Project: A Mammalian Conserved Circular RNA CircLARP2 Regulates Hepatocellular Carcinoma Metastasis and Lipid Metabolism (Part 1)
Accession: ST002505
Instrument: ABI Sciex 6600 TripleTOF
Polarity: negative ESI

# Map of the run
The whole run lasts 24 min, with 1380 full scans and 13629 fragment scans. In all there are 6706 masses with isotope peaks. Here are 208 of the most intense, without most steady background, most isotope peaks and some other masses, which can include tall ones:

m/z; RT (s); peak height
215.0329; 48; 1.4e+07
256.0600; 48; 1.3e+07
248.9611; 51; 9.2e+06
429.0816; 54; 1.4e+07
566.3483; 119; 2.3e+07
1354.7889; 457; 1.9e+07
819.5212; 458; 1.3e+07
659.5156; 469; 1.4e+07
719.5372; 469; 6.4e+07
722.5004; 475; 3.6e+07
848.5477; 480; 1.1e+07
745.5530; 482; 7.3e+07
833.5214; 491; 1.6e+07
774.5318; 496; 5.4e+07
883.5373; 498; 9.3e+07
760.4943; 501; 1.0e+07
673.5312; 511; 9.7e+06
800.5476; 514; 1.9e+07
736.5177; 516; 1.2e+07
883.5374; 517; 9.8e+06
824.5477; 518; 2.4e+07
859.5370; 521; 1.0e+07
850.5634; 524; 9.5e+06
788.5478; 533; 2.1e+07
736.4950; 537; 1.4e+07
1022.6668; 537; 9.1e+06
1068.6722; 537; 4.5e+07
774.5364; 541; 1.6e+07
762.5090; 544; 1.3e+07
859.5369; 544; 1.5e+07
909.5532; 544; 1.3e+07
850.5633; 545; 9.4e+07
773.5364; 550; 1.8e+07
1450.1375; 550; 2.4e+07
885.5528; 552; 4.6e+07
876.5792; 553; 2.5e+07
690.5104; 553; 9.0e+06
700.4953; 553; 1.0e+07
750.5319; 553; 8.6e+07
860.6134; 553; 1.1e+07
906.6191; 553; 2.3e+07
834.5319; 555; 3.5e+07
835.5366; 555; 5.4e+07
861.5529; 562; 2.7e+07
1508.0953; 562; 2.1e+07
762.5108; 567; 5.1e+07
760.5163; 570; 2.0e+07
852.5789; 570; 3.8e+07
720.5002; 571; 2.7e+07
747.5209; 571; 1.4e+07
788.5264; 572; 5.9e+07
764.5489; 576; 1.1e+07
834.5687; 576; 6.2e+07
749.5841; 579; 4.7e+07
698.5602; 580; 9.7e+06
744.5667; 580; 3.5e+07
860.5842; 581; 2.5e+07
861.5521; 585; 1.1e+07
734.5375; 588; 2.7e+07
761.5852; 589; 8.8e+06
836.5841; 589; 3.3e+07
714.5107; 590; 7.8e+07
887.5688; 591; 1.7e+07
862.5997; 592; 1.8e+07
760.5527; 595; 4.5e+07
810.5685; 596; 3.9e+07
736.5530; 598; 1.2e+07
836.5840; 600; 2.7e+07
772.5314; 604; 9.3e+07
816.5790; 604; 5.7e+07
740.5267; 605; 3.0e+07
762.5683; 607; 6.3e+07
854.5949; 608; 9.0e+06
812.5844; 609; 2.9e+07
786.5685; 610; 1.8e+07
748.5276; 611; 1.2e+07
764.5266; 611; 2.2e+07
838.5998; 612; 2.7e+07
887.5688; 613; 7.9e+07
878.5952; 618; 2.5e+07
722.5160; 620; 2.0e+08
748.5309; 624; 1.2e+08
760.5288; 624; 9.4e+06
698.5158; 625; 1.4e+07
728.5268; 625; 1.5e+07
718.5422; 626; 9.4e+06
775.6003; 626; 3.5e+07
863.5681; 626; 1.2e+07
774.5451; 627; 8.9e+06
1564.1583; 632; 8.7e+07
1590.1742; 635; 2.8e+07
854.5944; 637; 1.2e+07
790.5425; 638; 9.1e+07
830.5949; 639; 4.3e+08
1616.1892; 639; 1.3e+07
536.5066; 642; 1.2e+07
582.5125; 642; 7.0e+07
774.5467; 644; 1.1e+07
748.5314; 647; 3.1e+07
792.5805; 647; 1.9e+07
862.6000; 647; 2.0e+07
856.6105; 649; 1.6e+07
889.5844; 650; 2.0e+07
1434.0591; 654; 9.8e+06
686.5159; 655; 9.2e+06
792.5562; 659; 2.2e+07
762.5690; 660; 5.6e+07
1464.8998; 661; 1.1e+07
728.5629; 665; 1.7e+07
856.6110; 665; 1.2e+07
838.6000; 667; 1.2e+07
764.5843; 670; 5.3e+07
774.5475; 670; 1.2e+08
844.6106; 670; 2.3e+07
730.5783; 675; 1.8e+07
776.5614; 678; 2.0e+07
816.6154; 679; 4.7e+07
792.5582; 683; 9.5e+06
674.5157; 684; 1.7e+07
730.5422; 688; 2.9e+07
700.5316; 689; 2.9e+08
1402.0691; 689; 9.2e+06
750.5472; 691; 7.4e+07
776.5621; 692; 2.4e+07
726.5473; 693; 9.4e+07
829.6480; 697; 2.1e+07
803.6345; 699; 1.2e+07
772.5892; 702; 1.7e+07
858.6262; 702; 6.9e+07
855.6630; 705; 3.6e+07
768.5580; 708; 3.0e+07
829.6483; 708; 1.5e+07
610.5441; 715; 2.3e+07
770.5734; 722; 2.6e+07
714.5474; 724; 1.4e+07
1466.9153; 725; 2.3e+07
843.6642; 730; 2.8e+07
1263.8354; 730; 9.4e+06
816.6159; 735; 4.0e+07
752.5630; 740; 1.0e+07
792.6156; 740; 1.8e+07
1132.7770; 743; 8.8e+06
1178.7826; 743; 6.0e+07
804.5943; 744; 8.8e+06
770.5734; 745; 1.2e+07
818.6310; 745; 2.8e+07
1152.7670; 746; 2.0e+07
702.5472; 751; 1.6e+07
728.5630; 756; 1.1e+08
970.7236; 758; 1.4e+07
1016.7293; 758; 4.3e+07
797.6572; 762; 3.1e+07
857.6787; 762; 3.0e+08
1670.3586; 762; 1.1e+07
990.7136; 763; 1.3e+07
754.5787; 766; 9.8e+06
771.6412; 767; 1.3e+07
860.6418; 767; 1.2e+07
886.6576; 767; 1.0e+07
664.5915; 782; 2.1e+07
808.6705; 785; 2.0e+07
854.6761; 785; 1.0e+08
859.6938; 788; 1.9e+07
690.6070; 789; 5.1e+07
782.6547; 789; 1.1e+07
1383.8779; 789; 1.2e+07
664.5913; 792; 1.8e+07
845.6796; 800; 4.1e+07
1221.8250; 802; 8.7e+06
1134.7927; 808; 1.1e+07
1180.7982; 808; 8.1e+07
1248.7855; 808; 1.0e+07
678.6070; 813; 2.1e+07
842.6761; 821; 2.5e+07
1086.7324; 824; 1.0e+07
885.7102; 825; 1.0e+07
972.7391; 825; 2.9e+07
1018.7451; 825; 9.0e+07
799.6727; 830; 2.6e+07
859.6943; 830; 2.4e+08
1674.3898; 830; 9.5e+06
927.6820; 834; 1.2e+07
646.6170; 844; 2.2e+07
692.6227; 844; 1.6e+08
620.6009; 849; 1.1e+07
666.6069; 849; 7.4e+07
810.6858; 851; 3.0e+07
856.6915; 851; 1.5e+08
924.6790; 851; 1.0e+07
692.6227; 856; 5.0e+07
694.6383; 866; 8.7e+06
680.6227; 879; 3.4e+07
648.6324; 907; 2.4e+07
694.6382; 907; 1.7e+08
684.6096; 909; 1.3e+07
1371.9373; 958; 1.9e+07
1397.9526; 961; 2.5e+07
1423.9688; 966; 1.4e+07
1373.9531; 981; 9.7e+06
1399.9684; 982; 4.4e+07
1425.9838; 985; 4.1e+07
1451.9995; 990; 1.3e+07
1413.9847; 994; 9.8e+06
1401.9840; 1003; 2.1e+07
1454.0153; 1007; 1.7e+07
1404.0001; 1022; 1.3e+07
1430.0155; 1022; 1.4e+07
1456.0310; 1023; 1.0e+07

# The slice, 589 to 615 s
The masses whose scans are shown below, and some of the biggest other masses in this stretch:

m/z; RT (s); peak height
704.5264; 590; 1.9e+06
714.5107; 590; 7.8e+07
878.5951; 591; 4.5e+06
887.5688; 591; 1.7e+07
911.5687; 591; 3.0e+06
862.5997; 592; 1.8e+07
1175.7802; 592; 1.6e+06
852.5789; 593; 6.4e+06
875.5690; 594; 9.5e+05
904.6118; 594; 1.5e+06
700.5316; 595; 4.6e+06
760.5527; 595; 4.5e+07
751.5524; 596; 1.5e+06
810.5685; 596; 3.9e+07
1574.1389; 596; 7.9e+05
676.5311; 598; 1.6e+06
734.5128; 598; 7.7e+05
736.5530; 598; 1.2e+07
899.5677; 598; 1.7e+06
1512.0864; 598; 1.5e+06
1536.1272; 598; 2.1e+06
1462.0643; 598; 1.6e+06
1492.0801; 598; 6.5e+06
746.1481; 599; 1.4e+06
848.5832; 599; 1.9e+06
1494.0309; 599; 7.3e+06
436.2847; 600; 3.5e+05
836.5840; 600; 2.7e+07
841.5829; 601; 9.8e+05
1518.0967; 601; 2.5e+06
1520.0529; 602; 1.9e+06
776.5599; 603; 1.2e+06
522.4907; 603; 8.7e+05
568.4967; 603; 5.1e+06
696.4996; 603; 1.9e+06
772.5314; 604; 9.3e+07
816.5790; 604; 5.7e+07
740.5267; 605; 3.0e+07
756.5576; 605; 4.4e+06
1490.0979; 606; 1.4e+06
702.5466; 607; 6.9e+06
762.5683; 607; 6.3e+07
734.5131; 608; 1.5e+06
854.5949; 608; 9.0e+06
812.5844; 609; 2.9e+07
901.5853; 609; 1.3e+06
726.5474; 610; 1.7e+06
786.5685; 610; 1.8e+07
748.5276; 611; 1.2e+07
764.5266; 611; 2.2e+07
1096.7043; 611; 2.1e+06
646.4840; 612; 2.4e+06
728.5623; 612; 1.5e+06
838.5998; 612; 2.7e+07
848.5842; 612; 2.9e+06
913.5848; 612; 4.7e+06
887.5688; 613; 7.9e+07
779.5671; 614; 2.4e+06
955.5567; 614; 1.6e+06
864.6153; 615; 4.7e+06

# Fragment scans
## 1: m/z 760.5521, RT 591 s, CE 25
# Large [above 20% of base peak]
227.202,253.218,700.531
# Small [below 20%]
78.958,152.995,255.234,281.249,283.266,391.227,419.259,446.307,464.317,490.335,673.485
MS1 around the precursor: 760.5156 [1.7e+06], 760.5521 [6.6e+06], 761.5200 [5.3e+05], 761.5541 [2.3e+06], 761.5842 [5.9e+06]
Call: Ion C41H79NO9P-, likely [M+HCOO]- of C40H78NO7P; structure open. Class: Glycerophospholipids.
Peak assignments: m/z 227.202 C14H27O2- | m/z 253.218 C16H29O2- | m/z 255.234 C16H31O2- | m/z 281.249 C18H33O2- | m/z 283.266 C18H35O2- | m/z 464.317 C23H47NO6P- | m/z 673.485 C37H70O8P- | m/z 700.531 C39H75NO7P-

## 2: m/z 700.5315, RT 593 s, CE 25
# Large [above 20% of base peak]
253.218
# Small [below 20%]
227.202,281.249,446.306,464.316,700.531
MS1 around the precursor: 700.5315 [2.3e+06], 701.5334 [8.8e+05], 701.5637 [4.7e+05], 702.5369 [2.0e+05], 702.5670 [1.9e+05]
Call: Appears at about the same time as scan 1, which has this ion among its fragments, so it may be a piece broken off in the ion source. From this scan alone: Ion formula C39H75NO7P-; adduct and structure open. Class: Glycerophospholipids.
Peak assignments: m/z 227.202 C14H27O2- | m/z 253.218 C16H29O2- | m/z 464.316 C23H47NO6P- | m/z 700.531 C39H75NO7P- (precursor)

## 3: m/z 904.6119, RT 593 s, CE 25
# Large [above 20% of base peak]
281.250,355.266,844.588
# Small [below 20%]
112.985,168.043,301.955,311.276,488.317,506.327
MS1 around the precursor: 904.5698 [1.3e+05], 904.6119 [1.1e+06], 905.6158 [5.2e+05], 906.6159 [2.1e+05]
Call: PC 18:1_24:6, C50H86NO8P, [M+HCOO]-; phosphatidylcholine by its class-specific fragments.
Peak assignments: m/z 281.250 C18H33O2- | m/z 311.276 C23H35- | m/z 355.266 C24H35O2- | m/z 844.588 C49H83NO8P-

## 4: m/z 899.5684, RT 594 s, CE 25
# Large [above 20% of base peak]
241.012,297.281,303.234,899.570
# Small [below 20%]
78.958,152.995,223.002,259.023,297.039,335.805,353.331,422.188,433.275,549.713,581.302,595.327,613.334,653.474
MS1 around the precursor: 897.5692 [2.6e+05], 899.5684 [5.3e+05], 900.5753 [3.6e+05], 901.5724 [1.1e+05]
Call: Lipid: PI 19:0_20:4 (C48H85O13P, [M-H]-).
Peak assignments: m/z 223.002 C6H8O7P- | m/z 241.012 C6H10O8P- | m/z 259.023 C6H12O9P- | m/z 297.039 C9H14O9P- | m/z 297.281 C19H37O2- | m/z 303.234 C20H31O2- | m/z 433.275 C22H42O6P- | m/z 595.327 C28H52O11P- | m/z 899.570 C48H84O13P- (precursor)

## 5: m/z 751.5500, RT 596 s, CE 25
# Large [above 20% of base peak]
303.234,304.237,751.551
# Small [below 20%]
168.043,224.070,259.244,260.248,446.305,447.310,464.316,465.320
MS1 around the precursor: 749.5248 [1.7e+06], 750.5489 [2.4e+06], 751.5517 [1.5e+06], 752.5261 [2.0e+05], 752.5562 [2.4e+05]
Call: [M-H]- of PE O-38:5, C43H78NO7P. The selected precursor is its M+1 isotope peak.

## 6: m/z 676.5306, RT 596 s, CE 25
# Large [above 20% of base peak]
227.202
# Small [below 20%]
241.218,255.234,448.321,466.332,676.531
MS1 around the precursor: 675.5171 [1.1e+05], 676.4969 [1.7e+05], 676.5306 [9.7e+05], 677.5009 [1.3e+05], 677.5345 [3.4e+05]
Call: Ion formula C37H75NO7P-; adduct and structure open. Class: Glycerophospholipids.
Peak assignments: m/z 227.202 C14H27O2- | m/z 241.218 C15H29O2- | m/z 255.234 C16H31O2- | m/z 466.332 C23H49NO6P- | m/z 676.531 C37H75NO7P- (precursor)

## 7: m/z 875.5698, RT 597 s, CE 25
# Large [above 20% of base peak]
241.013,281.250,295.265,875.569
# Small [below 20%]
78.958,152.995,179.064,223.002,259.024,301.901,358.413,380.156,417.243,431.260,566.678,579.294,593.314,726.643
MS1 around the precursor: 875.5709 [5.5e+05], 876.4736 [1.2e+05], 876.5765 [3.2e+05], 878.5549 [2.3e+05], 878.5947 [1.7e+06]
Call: [M-H]- of PI 18:1_19:1, C46H85O13P (rule-based lipid annotation).
Peak assignments: m/z 152.995 C3H6O5P- | m/z 223.002 C6H8O7P- | m/z 241.013 C6H10O8P- | m/z 281.250 C18H33O2- | m/z 295.265 C19H35O2- | m/z 417.243 C21H38O6P- | m/z 431.260 C29H35O3- | m/z 875.569 C46H84O13P- (precursor)

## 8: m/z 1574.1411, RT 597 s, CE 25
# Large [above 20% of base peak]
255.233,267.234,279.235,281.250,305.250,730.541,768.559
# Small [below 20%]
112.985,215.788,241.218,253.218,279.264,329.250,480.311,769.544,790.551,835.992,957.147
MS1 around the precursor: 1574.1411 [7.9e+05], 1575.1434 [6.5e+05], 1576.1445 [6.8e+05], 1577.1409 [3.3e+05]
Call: Ion formula probably C86H163N2O18P2-. Another ion of the same compound would help confirm this.
Peak assignments: m/z 241.218 C15H29O2- | m/z 253.218 C16H29O2- | m/z 255.233 C16H31O2- | m/z 267.234 C17H31O2- | m/z 281.250 C18H33O2- | m/z 305.250 C20H33O2- | m/z 480.311 C23H47NO7P-

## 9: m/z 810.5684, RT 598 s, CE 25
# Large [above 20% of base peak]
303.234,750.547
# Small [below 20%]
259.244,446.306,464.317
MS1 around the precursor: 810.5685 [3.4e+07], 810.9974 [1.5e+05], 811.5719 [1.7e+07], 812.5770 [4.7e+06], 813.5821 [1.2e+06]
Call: Ion C45H81NO9P-, likely [M+HCOO]- of C44H80NO7P; structure open. Class: Glycerophospholipids.
Peak assignments: m/z 259.244 C19H31- | m/z 303.234 C20H31O2- | m/z 464.317 C23H47NO6P- | m/z 750.547 C43H77NO7P-

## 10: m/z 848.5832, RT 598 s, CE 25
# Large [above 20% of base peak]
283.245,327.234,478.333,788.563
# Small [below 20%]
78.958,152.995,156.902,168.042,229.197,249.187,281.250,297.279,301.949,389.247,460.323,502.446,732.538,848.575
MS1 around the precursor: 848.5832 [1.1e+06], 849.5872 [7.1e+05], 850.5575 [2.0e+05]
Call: Ion C48H83NO9P-, likely [M+HCOO]- of C47H82NO7P; structure open. Class: Glycerophospholipids.
Peak assignments: m/z 229.197 C17H25- | m/z 283.245 C21H31- | m/z 327.234 C22H31O2- | m/z 460.323 C31H42NO2- | m/z 478.333 C31H44NO3- | m/z 788.563 C46H79NO7P- | m/z 848.575 C48H83NO9P- (precursor)

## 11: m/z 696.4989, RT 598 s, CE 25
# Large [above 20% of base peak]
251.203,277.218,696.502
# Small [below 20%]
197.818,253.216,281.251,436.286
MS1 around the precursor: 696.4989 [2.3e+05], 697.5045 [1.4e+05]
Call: Ion C39H71NO7P-, likely [M-H]- of C39H72NO7P; structure open. Class: Glycerophospholipids.
Peak assignments: m/z 251.203 C16H27O2- | m/z 277.218 C18H29O2- | m/z 696.502 C39H71NO7P- (precursor)

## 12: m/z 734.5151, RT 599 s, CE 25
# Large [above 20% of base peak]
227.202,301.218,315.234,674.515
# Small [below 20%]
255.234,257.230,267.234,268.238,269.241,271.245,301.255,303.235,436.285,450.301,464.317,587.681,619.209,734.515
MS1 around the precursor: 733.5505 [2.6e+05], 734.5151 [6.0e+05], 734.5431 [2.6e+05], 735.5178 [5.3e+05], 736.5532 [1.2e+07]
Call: Ion formula probably C42H73NO7P-.
Peak assignments: m/z 227.202 C14H27O2- | m/z 255.234 C16H31O2- | m/z 301.218 C20H29O2- | m/z 303.235 C20H31O2- | m/z 315.234 C21H31O2- | m/z 436.285 C21H43NO6P- | m/z 450.301 C22H45NO6P- | m/z 464.317 C23H47NO6P- | m/z 734.515 C42H73NO7P- (precursor)

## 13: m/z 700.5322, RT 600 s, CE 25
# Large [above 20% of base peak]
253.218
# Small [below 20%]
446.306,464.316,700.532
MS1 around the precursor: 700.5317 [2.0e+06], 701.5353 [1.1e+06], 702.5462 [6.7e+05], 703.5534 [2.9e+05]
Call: Elutes with scan 1, which has this ion among its fragments, so it may be a piece broken off in the ion source. Going by this scan only: Ion C39H75NO7P-, likely [M-H]- of C39H76NO7P; structure open. Class: Glycerophospholipids.
Peak assignments: m/z 253.218 C16H29O2- | m/z 464.316 C23H47NO6P- | m/z 700.532 C39H75NO7P- (precursor)

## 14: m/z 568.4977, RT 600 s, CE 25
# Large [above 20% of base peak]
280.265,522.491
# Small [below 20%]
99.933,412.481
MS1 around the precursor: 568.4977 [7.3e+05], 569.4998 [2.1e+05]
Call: Ion formula C34H66NO5-; adduct and structure open. Class: Sphingolipids.
Peak assignments: m/z 280.265 C18H34NO- | m/z 522.491 C33H64NO3-

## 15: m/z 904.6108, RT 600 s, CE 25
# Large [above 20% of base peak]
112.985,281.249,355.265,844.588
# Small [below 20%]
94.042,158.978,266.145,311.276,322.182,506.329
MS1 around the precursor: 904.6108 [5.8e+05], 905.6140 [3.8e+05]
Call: Level 3: PC 18:1_24:6 | C50H86NO8P | [M+HCOO]-.
Peak assignments: m/z 281.249 C18H33O2- | m/z 311.276 C23H35- | m/z 322.182 C21H24NO2- | m/z 355.265 C24H35O2- | m/z 506.329 C32H44NO4- | m/z 844.588 C49H83NO8P-

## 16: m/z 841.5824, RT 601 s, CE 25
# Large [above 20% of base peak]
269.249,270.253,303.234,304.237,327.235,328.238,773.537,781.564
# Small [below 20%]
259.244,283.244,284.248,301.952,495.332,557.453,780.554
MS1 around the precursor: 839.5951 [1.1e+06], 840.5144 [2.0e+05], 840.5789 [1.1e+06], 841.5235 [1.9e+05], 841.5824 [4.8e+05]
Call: Ion formula probably C46H83NO10P-.

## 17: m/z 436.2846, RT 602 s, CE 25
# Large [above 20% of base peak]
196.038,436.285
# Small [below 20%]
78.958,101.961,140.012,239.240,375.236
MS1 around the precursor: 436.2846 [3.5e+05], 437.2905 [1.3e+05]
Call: Ion formula C21H43NO6P-; adduct and structure open. Class: Glycerophospholipids. May be an in-source fragment.
Peak assignments: m/z 78.958 O3P- | m/z 140.012 C2H7NO4P- | m/z 196.038 C5H11NO5P- | m/z 239.240 C16H31O- | m/z 436.285 C21H43NO6P- (precursor)

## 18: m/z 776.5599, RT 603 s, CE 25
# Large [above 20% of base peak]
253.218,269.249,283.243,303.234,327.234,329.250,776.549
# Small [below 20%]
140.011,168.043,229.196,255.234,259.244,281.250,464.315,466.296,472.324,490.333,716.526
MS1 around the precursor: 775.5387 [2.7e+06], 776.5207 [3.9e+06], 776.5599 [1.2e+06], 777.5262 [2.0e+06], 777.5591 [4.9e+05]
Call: Ion C45H79NO7P-, likely [M-H]- of C45H80NO7P; structure open. The spectrum may be mixed.
Peak assignments: m/z 229.196 C17H25- | m/z 253.218 C16H29O2- | m/z 255.234 C16H31O2- | m/z 259.244 C19H31- | m/z 269.249 C17H33O2- | m/z 281.250 C18H33O2- | m/z 283.243 C21H31- | m/z 303.234 C20H31O2- | m/z 327.234 C22H31O2- | m/z 329.250 C22H33O2- | m/z 464.315 C23H47NO6P- | m/z 466.296 C22H45NO7P- | m/z 490.333 C25H49NO6P-

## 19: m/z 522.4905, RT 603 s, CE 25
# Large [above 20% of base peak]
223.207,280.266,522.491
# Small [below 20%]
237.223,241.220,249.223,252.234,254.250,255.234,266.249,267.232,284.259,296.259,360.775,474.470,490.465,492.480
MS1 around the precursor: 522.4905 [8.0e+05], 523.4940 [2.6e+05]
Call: Elutes with scan 14, whose fragments include this mass, so it may be a piece formed before the scan. Going by this scan only: Ion formula C33H64NO3-; adduct and structure open. Class: Sphingolipids.
Peak assignments: m/z 223.207 C15H27O- | m/z 237.223 C16H29O- | m/z 249.223 C17H29O- | m/z 252.234 C16H30NO- | m/z 254.250 C16H32NO- | m/z 255.234 C16H31O2- | m/z 266.249 C17H32NO- | m/z 280.266 C18H34NO- | m/z 474.470 C32H60NO- | m/z 490.465 C32H60NO2- | m/z 492.480 C32H62NO2- | m/z 522.491 C33H64NO3- (precursor)

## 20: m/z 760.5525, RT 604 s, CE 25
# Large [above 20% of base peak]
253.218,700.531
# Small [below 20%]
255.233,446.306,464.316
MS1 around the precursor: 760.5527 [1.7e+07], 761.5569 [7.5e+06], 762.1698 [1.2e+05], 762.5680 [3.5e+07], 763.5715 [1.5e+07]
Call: A weak lead: PC O-32:2, C40H78NO7P, [M+HCOO]-.
Peak assignments: m/z 253.218 C16H29O2- | m/z 464.316 C23H47NO6P- | m/z 700.531 C39H75NO7P-

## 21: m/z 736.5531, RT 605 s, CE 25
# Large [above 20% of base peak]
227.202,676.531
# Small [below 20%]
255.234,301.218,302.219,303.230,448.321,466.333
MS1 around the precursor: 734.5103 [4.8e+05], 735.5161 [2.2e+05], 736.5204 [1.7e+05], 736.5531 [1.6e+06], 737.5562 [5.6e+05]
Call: Likely the lipid PC O-30:0 (C38H78NO7P, [M+HCOO]-).
Peak assignments: m/z 227.202 C14H27O2- | m/z 255.234 C16H31O2- | m/z 466.333 C23H49NO6P- | m/z 676.531 C37H75NO7P-

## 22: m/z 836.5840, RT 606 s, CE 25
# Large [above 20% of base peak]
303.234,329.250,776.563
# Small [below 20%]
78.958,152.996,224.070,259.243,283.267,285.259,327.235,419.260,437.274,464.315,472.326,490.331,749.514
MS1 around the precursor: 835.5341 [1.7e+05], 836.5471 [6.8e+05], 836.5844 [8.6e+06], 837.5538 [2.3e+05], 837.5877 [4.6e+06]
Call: A weak lead: PC O-38:6, C46H82NO7P, [M+HCOO]-.
Peak assignments: m/z 152.996 C3H6O5P- | m/z 259.243 C19H31- | m/z 303.234 C20H31O2- | m/z 329.250 C22H33O2- | m/z 419.260 C28H35O3- | m/z 464.315 C23H47NO6P- | m/z 490.331 C25H49NO6P- | m/z 776.563 C45H79NO7P-

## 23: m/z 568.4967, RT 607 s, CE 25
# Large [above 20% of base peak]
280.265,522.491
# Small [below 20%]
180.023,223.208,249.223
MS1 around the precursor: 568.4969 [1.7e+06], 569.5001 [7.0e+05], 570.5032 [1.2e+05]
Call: Ion formula C34H66NO5-; adduct and structure open. Class: Sphingolipids.
Peak assignments: m/z 223.208 C15H27O- | m/z 249.223 C17H29O- | m/z 280.265 C18H34NO- | m/z 522.491 C33H64NO3-

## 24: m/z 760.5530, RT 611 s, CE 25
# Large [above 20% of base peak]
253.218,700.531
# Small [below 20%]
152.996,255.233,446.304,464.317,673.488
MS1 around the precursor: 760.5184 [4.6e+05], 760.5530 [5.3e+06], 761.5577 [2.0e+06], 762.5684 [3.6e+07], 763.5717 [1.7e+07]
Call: Ion C41H79NO9P-, likely [M+HCOO]- of C40H78NO7P; structure open. Class: Glycerophospholipids.
Peak assignments: m/z 253.218 C16H29O2- | m/z 255.233 C16H31O2- | m/z 464.317 C23H47NO6P- | m/z 700.531 C39H75NO7P-

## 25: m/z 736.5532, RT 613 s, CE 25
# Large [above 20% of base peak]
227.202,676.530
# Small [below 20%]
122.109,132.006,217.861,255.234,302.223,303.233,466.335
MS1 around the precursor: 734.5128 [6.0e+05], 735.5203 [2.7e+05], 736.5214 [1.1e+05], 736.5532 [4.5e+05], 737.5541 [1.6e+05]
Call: Likely the lipid PC O-30:0 (C38H78NO7P, [M+HCOO]-).
Peak assignments: m/z 227.202 C14H27O2- | m/z 255.234 C16H31O2- | m/z 303.233 C20H31O2- | m/z 676.530 C37H75NO7P-

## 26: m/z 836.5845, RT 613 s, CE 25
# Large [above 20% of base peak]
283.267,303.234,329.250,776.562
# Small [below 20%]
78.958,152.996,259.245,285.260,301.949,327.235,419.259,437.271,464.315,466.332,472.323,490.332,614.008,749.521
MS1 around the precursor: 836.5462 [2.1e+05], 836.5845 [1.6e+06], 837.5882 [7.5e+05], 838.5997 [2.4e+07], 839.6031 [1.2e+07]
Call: A weak lead: PC O-38:6, C46H82NO7P, [M+HCOO]-.
Peak assignments: m/z 152.996 C3H6O5P- | m/z 259.245 C19H31- | m/z 303.234 C20H31O2- | m/z 327.235 C22H31O2- | m/z 329.250 C22H33O2- | m/z 419.259 C21H40O6P- | m/z 437.271 C28H37O4- | m/z 464.315 C23H47NO6P- | m/z 490.332 C25H49NO6P- | m/z 776.562 C45H79NO7P-

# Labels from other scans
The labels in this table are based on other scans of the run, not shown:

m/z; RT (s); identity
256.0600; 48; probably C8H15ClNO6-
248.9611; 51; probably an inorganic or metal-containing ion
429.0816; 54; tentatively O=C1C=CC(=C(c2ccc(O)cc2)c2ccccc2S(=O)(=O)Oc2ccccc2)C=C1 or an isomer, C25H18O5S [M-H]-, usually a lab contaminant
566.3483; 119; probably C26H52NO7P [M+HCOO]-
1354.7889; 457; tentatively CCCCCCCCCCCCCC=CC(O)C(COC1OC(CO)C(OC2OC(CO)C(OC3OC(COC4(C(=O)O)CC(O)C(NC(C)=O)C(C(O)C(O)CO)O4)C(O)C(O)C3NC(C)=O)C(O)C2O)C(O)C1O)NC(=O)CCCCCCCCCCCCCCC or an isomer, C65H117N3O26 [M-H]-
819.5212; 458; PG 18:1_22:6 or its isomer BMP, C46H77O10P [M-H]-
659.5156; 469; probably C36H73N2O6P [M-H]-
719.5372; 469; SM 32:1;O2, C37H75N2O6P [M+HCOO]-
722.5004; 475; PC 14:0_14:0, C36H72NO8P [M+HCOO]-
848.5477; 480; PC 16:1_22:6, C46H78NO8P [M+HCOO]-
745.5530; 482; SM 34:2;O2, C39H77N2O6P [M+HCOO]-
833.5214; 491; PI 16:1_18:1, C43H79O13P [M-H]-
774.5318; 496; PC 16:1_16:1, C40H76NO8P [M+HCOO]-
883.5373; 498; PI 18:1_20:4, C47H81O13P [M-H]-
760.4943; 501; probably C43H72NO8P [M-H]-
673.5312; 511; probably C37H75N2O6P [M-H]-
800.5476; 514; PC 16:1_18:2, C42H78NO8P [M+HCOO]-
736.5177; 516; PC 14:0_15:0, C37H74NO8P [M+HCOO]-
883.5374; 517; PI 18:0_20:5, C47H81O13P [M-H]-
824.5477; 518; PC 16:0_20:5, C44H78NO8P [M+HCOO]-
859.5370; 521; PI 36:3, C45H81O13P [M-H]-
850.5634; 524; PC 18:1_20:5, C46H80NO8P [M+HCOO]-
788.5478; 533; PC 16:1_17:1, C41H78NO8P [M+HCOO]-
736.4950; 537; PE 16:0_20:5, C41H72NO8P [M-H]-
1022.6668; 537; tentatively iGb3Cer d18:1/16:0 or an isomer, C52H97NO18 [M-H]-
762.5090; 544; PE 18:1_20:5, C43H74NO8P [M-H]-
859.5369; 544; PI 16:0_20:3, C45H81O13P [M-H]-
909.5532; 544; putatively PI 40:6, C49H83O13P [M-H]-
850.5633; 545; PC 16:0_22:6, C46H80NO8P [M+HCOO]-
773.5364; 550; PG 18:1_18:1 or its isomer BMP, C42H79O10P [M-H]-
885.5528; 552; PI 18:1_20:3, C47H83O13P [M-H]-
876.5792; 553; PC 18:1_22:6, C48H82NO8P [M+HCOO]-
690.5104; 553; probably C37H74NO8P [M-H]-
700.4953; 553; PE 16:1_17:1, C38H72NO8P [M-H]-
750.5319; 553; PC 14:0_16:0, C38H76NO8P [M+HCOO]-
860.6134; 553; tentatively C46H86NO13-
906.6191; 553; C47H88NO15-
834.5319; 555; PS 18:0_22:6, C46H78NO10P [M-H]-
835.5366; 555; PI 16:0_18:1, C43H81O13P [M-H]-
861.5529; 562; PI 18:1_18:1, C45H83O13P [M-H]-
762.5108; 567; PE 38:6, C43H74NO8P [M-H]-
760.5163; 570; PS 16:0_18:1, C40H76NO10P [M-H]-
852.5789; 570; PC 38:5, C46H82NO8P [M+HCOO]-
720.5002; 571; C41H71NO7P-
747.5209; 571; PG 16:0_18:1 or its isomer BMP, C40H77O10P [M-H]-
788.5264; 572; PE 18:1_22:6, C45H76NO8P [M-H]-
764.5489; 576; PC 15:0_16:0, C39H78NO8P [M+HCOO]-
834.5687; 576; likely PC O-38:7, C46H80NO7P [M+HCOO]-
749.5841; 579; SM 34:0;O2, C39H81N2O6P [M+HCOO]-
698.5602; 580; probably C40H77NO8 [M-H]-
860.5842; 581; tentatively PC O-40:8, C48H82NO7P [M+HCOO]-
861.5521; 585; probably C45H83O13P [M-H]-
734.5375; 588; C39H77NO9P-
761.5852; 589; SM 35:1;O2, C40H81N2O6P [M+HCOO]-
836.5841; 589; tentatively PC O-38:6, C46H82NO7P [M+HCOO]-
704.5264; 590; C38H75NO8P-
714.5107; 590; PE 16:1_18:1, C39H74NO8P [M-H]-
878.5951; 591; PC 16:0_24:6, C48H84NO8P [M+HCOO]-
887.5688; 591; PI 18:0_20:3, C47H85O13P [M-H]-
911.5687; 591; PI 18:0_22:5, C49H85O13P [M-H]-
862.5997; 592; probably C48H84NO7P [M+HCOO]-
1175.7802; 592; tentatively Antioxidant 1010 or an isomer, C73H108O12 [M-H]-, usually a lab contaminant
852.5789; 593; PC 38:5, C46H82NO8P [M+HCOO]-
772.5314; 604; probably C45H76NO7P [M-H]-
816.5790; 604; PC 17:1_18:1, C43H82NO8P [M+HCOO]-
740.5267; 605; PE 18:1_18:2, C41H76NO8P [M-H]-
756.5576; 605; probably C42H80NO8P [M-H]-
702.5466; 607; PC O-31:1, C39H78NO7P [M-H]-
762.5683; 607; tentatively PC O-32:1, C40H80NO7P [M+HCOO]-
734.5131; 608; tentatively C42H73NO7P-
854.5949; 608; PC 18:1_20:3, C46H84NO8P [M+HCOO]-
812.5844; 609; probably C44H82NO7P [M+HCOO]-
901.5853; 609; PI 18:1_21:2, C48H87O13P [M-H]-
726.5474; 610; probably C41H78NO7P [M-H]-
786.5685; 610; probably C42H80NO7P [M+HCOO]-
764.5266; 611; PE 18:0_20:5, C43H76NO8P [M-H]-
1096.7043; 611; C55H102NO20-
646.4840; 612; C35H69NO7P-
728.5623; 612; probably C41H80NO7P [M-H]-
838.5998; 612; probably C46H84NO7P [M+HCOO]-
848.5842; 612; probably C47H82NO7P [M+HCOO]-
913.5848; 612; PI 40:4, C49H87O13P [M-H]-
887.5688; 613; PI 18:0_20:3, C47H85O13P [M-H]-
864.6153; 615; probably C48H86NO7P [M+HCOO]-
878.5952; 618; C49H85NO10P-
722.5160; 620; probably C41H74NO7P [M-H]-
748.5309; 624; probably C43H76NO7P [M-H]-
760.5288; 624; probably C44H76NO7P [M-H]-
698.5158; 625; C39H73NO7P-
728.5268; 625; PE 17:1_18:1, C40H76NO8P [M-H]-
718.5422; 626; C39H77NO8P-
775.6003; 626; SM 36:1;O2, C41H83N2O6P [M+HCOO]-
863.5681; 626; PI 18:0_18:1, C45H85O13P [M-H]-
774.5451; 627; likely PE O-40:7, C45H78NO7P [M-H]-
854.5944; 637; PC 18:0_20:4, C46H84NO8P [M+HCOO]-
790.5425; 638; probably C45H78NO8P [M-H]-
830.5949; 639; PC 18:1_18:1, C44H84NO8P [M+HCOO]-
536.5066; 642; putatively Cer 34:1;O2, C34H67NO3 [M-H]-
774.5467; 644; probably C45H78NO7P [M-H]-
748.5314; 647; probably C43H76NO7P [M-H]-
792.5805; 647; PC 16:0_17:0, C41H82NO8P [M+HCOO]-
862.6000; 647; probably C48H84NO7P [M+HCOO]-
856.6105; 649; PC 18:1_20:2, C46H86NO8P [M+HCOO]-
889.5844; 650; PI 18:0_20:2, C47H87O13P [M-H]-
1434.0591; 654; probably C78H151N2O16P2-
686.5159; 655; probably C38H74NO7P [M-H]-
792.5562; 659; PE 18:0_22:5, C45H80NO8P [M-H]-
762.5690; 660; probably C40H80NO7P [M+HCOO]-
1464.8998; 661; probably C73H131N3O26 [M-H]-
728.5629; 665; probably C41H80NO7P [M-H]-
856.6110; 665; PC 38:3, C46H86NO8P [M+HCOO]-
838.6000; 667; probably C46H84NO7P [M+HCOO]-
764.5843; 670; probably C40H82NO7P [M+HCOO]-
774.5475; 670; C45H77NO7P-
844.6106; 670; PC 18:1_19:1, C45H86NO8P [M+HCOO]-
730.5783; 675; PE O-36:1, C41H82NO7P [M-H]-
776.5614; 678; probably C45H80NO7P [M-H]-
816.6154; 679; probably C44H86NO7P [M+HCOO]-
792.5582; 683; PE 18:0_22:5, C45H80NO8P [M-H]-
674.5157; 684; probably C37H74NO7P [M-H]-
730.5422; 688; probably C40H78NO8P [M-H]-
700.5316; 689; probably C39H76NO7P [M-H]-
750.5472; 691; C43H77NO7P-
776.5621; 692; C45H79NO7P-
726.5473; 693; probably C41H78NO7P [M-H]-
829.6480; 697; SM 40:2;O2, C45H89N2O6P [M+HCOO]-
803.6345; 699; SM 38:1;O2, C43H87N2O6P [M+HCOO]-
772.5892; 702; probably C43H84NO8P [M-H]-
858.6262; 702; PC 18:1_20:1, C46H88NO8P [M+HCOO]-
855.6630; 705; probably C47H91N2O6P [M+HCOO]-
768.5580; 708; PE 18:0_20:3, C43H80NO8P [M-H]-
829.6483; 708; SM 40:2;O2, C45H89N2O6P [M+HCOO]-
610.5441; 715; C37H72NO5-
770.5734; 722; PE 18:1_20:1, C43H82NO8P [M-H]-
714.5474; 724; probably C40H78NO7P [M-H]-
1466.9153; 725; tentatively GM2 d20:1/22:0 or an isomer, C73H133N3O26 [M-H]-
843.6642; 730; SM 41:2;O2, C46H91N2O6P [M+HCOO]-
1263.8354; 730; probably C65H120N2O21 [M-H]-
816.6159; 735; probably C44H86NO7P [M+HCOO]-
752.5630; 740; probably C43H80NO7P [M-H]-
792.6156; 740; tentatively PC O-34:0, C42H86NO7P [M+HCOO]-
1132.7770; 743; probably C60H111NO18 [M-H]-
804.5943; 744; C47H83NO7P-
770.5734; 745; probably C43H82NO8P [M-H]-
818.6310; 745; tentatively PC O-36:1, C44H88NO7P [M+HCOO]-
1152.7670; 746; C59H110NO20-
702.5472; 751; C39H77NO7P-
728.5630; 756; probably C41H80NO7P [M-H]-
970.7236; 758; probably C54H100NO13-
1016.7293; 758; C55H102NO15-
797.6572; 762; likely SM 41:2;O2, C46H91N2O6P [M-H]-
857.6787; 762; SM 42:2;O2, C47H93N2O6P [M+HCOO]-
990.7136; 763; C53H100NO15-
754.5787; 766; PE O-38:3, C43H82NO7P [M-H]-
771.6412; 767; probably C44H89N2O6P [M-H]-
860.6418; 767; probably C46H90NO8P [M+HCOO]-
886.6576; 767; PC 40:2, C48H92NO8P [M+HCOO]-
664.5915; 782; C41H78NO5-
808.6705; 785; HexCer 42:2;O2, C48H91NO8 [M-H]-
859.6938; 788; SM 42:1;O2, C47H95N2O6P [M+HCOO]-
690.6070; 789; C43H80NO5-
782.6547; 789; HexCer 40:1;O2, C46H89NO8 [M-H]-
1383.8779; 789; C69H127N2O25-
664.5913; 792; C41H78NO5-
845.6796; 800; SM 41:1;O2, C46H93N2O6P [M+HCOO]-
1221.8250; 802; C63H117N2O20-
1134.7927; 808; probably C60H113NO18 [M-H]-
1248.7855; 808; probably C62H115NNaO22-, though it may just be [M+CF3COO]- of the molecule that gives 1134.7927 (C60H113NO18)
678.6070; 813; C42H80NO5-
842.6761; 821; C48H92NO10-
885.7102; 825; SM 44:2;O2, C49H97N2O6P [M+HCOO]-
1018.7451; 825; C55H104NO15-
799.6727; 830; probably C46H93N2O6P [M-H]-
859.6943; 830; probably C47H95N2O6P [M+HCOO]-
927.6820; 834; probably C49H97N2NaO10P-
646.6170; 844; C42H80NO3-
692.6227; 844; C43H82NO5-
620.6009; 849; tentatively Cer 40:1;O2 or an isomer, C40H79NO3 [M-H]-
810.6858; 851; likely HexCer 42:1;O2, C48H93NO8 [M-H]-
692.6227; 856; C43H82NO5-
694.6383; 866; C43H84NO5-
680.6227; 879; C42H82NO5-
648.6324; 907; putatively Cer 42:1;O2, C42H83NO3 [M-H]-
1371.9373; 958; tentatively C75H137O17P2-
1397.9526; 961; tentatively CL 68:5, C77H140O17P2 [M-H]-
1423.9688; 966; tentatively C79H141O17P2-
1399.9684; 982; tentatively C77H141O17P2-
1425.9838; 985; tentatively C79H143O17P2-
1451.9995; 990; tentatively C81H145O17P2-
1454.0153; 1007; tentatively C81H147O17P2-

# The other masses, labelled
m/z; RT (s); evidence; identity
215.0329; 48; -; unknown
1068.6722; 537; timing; probably [M+HCOO]- of the molecule that gives 1022.6668 (tentatively iGb3Cer d18:1/16:0 or an isomer)
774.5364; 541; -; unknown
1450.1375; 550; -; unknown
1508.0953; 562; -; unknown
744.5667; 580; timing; probably [M+HCOO]- of the molecule that gives 698.5602 (C40H77NO8)
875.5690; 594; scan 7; PI 18:1_19:1, C46H85O13P [M-H]-
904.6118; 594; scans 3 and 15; PC 18:1_24:6, C50H86NO8P [M+HCOO]-
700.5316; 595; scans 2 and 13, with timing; C39H75NO7P-, probably an in-source fragment of the molecule that gives 760.5527 (tentatively PC O-32:2)
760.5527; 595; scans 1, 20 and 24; tentatively PC O-32:2, C40H78NO7P [M+HCOO]-
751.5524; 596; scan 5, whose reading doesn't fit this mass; unknown
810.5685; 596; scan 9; probably C44H80NO7P [M+HCOO]-
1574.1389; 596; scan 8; tentatively C86H163N2O18P2-
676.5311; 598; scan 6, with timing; C37H75NO7P-, probably an in-source fragment of the molecule that gives 736.5530 (likely PC O-30:0)
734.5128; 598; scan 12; tentatively C42H73NO7P-
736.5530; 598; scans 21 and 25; likely PC O-30:0, C38H78NO7P [M+HCOO]-
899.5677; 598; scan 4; PI 19:0_20:4, C48H85O13P [M-H]-
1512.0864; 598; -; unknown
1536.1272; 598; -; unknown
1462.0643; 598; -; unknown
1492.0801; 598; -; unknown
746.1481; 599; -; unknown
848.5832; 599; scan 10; probably C47H82NO7P [M+HCOO]-
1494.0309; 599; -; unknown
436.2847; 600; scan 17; C21H43NO6P-
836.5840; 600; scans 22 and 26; tentatively PC O-38:6, C46H82NO7P [M+HCOO]-
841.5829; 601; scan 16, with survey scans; probably an isotope peak of 840.5777
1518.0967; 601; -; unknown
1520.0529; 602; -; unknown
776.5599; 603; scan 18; probably C45H80NO7P [M-H]- (the spectrum may be mixed)
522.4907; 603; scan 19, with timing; C33H64NO3-, probably an in-source fragment of the molecule that gives 568.4967 (C34H66NO5-)
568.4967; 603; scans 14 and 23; C34H66NO5-
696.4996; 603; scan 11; probably C39H72NO7P [M-H]-
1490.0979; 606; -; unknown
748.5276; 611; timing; probably [M+Na-2H]- of the molecule that gives 726.5474 (C41H78NO7P)
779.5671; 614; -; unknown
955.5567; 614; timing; probably [M-H+HCOONa]- of the molecule that gives 887.5688 (PI 18:0_20:3)
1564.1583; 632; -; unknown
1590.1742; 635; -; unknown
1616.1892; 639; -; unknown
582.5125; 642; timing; probably [M+HCOO]- of the molecule that gives 536.5066 (putatively Cer 34:1;O2)
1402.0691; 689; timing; probably [2M-H]- of the molecule that gives 700.5316 (C39H76NO7P)
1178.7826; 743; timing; probably [M+HCOO]- of the molecule that gives 1132.7770 (C60H111NO18)
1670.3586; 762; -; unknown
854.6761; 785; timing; probably [M+HCOO]- of the molecule that gives 808.6705 (HexCer 42:2;O2)
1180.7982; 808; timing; probably [M+HCOO]- of the molecule that gives 1134.7927 (C60H113NO18)
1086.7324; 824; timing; probably [M+HCOO+HCOONa]- of the molecule that gives 1018.7451 (C54H103NO13)
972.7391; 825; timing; probably [M-H]- of the molecule that gives 1018.7451 (C54H103NO13)
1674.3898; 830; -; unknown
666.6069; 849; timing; probably [M+HCOO]- of the molecule that gives 620.6009 (tentatively Cer 40:1;O2 or an isomer)
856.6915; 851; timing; probably [M+HCOO]- of the molecule that gives 810.6858 (likely HexCer 42:1;O2)
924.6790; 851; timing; probably [M+CF3COO]- of the molecule that gives 810.6858 (likely HexCer 42:1;O2)
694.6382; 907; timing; probably [M+HCOO]- of the molecule that gives 648.6324 (putatively Cer 42:1;O2)
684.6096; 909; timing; probably [M+Cl]- of the molecule that gives 648.6324 (putatively Cer 42:1;O2)
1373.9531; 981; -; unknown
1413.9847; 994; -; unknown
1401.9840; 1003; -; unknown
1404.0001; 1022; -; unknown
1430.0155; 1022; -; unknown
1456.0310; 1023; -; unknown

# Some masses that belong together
- At 537 s, 2 masses probably come from one molecule, tentatively iGb3Cer d18:1/16:0 or an isomer (C52H97NO18): 1022.6668 [M-H]- and 1068.6722 [M+HCOO]-.
- At 580 s, 2 masses probably come from one molecule, C40H77NO8: 698.5602 [M-H]- and 744.5667 [M+HCOO]-.
- At 595 s, 2 masses probably come from one molecule, tentatively PC O-32:2 (C40H78NO7P): 760.5527 [M+HCOO]- and 700.5316 fragment.
- At 598 s, 2 masses probably come from one molecule, likely PC O-30:0 (C38H78NO7P): 736.5530 [M+HCOO]- and 676.5311 fragment.
- At 610 s, 2 masses probably come from one molecule, C41H78NO7P: 726.5474 [M-H]- and 748.5276 [M+Na-2H]-.
- At 613 s, 2 masses probably come from one molecule, PI 18:0_20:3 (C47H85O13P): 887.5688 [M-H]- and 955.5567 [M-H+HCOONa]-.
- At 642 s, 2 masses probably come from one molecule, putatively Cer 34:1;O2 (C34H67NO3): 536.5066 [M-H]- and 582.5125 [M+HCOO]-.
- At 689 s, 2 masses probably come from one molecule, C39H76NO7P: 700.5316 [M-H]- and 1402.0691 [2M-H]-.
- At 743 s, 2 masses probably come from one molecule, C60H111NO18: 1132.7770 [M-H]- and 1178.7826 [M+HCOO]-.
- At 785 s, 2 masses probably come from one molecule, HexCer 42:2;O2 (C48H91NO8): 808.6705 [M-H]- and 854.6761 [M+HCOO]-.
- At 808 s, 2 masses probably come from one molecule, C60H113NO18: 1134.7927 [M-H]- and 1180.7982 [M+HCOO]-.
- At 825 s, 3 masses probably come from one molecule, C54H103NO13: 1018.7451 [M+HCOO]-, 972.7391 [M-H]- and 1086.7324 [M+HCOO+HCOONa]-.
- At 849 s, 2 masses probably come from one molecule, tentatively Cer 40:1;O2 or an isomer (C40H79NO3): 620.6009 [M-H]- and 666.6069 [M+HCOO]-.
- At 851 s, 3 masses probably come from one molecule, likely HexCer 42:1;O2 (C48H93NO8): 810.6858 [M-H]-, 856.6915 [M+HCOO]- and 924.6790 [M+CF3COO]-.
- At 907 s, 3 masses probably come from one molecule, putatively Cer 42:1;O2 (C42H83NO3): 648.6324 [M-H]-, 694.6382 [M+HCOO]- and 684.6096 [M+Cl]-.